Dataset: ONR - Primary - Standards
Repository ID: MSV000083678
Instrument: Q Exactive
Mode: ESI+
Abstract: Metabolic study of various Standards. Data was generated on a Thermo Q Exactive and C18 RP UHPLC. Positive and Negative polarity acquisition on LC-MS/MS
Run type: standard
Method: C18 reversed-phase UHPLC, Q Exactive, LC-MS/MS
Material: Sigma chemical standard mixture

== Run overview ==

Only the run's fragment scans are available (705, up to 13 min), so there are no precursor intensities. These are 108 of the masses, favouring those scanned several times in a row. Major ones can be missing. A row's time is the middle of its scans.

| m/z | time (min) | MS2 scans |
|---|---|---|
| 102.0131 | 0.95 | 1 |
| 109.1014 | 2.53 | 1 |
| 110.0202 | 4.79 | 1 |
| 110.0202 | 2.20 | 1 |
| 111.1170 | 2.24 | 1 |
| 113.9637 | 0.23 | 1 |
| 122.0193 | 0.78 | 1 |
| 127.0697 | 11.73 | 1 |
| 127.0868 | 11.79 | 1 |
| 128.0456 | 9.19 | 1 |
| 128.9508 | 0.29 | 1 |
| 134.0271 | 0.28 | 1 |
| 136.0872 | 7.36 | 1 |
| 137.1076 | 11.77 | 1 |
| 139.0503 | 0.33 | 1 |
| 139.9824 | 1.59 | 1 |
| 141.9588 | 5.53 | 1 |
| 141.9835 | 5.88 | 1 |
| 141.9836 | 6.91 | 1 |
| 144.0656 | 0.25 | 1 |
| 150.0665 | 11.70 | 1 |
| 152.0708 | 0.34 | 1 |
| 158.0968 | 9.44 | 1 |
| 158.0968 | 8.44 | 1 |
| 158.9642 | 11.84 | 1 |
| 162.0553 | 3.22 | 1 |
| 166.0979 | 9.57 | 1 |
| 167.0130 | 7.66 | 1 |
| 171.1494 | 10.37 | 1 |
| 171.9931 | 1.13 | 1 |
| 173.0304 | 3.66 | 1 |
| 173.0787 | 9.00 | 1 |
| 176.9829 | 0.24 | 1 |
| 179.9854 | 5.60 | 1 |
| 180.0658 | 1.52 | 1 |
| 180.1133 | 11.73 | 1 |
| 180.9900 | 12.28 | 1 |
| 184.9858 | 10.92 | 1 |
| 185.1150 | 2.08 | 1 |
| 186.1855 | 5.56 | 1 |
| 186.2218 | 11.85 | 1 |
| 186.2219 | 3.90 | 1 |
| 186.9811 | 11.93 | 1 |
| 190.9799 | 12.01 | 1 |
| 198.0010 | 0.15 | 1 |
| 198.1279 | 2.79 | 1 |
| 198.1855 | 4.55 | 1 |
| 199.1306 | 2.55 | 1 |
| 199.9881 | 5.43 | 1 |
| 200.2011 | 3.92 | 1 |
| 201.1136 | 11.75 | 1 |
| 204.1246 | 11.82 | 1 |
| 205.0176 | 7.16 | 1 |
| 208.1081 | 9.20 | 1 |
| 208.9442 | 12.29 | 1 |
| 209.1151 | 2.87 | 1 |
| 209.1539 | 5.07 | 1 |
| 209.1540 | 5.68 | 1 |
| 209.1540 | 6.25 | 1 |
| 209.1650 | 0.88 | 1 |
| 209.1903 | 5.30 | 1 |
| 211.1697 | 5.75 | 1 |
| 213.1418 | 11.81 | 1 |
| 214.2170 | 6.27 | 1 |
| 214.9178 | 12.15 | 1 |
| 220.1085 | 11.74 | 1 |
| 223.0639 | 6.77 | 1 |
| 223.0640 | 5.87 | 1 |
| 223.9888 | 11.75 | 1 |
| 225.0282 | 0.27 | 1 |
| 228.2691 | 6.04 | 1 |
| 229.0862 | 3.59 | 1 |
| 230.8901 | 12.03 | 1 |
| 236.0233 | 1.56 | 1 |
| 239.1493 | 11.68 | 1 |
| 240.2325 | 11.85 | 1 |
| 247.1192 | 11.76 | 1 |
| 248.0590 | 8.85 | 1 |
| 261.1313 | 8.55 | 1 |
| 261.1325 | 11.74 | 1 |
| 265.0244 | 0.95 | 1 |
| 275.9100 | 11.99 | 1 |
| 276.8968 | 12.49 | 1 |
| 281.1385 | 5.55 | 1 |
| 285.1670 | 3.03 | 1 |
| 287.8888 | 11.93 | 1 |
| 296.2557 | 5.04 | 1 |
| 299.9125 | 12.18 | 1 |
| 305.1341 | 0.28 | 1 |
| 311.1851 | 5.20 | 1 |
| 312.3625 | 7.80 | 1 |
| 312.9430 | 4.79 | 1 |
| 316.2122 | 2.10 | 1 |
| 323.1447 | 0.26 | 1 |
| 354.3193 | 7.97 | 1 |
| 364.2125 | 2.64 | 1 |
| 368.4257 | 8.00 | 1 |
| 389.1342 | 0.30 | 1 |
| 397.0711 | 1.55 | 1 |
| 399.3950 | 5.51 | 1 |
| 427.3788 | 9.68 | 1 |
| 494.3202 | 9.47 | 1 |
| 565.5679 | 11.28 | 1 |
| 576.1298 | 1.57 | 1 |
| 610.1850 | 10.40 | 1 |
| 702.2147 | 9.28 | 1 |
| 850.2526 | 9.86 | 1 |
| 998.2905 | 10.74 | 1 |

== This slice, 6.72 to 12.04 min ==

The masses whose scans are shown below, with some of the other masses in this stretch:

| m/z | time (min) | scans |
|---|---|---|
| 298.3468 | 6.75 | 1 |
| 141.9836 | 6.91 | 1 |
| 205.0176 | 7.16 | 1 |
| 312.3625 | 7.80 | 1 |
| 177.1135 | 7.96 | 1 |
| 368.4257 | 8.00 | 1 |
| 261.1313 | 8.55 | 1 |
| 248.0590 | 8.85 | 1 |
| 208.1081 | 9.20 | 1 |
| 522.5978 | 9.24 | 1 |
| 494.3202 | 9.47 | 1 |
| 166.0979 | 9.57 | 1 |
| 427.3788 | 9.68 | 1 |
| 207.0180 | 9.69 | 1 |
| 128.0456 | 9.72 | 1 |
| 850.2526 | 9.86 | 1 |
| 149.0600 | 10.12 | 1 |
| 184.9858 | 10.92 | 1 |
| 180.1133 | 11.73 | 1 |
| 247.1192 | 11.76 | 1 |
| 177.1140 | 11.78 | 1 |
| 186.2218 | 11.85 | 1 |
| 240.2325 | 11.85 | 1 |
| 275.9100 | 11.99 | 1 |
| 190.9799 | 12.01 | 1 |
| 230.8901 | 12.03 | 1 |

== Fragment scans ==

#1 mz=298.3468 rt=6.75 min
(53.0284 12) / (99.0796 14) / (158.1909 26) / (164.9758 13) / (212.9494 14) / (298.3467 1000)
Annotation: Composition C20H44N+; not identified further.

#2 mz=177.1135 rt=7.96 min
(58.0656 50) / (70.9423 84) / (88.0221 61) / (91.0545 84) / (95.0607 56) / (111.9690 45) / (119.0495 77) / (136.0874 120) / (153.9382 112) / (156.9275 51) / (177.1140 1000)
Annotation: Composition C9H13N4+; not identified further. A better scan would help confirm this.

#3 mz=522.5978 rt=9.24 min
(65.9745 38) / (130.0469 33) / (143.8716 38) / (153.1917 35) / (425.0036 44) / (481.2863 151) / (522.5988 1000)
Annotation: Ion formula probably C36H76N+.

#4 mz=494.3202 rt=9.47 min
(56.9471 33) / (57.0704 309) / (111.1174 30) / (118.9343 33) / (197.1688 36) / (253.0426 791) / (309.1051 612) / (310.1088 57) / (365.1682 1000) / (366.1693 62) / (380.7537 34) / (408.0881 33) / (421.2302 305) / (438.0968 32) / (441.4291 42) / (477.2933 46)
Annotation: Candidate ion formulas, none certain: C30H44N3OS+, score 0.33.

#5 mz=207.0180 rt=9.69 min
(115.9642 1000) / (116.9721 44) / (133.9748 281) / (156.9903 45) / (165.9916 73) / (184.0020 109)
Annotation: Likely inorganic or metal-containing ion.

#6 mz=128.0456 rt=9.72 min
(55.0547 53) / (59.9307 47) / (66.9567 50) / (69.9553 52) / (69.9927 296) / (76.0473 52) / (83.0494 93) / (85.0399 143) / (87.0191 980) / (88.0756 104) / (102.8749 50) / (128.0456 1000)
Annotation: Composition C4H6N3O2+; not identified further. A better scan would help confirm this.
Fragment ions:
  m/z 69.9927 C2NO2+ loss of C2H6N2
  m/z 85.0399 C3H5N2O+ loss of HNCO
  m/z 87.0191 C2H3N2O2+ loss of C2H3N
  m/z 128.0456 precursor

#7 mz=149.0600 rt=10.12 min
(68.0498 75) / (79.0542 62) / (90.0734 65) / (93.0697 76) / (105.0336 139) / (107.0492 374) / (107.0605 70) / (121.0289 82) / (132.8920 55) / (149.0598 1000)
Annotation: Likely formula C9H8O2 ([M+H]+, ion C9H9O2+).
Fragment ions:
  m/z 79.0542 C6H7+ loss of C3H2O2
  m/z 93.0697 C7H9+ loss of C2O2
  m/z 105.0336 C7H5O+ loss of C2H4O
  m/z 107.0492 C7H7O+ loss of C2H2O
  m/z 121.0289 C7H5O2+ loss of C2H4
  m/z 149.0598 precursor

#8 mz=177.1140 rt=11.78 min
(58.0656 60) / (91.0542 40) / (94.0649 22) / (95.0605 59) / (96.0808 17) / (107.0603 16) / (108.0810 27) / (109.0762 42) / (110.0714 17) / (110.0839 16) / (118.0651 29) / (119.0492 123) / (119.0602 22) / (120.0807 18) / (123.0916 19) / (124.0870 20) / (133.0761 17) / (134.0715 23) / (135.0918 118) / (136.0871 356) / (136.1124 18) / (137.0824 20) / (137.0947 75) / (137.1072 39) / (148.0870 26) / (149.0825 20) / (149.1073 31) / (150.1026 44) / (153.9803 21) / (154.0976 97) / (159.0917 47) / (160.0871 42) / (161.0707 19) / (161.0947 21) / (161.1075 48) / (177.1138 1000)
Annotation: Ion formula probably C9H13N4+.
Fragment ions:
  m/z 58.0656 C3H8N+ loss of C6H5N3
  m/z 91.0542 C7H7+ loss of C2H6N4
  m/z 94.0649 C6H8N+ loss of C3H5N3
  m/z 95.0605 C5H7N2+ loss of C4H6N2
  m/z 96.0808 C6H10N+ loss of C3H3N3
  m/z 107.0603 C6H7N2+ loss of C3H6N2
  m/z 108.0810 C7H10N+ loss of C2H3N3
  m/z 109.0762 C6H9N2+ loss of C3H4N2
  m/z 110.0714 C5H8N3+ loss of C4H5N
  m/z 118.0651 C8H8N+ loss of CH5N3
  m/z 119.0602 C7H7N2+ loss of C2H6N2
  m/z 120.0807 C8H10N+ loss of CH3N3
  m/z 123.0916 C7H11N2+ loss of C2H2N2
  m/z 124.0870 C6H10N3+ loss of C3H3N
  m/z 133.0761 C8H9N2+ loss of CH4N2
  m/z 134.0715 C7H8N3+ loss of C2H5N
  m/z 135.0918 C8H11N2+ loss of CH2N2
  m/z 136.0871 C7H10N3+ loss of C2H3N
  m/z 137.0824 C6H9N4+ loss of C3H4
  m/z 137.0947 C7H11N3+•
  m/z 137.1072 C8H13N2+ loss of CN2
  m/z 148.0870 C8H10N3+ loss of CH3N
  m/z 149.0825 C7H9N4+ loss of C2H4
  m/z 150.1026 C8H12N3+ loss of HCN
  m/z 160.0871 C9H10N3+ loss of NH3
  m/z 177.1138 precursor

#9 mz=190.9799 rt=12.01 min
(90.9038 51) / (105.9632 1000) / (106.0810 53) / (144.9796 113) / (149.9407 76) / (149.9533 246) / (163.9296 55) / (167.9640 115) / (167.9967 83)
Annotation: Likely inorganic or metal-containing ion.

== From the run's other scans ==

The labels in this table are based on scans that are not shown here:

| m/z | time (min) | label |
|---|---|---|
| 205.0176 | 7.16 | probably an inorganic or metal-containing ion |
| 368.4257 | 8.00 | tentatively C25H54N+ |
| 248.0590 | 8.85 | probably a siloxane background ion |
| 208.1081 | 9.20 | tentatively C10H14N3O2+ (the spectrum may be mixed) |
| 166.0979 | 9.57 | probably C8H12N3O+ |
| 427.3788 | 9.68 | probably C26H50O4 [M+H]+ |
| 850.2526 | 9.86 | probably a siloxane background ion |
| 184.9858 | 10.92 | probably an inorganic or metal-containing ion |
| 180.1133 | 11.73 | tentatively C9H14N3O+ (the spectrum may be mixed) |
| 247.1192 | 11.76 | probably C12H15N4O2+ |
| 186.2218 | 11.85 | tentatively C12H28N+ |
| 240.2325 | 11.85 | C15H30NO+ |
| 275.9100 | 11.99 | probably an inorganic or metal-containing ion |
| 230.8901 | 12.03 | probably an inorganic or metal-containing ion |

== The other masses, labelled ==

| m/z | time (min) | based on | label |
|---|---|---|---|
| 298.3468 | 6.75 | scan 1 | probably C20H44N+ |
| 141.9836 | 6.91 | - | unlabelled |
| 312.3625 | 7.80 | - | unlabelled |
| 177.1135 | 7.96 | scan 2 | probably C9H13N4+ |
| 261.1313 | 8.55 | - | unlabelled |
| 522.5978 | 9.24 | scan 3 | tentatively C36H76N+ |
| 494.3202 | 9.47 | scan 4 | unlabelled |
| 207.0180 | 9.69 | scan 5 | probably an inorganic or metal-containing ion |
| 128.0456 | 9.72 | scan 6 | probably C4H6N3O2+ |
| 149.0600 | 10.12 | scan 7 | probably C9H8O2 [M+H]+ |
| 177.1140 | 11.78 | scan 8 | tentatively C9H13N4+ |
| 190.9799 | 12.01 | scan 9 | probably an inorganic or metal-containing ion |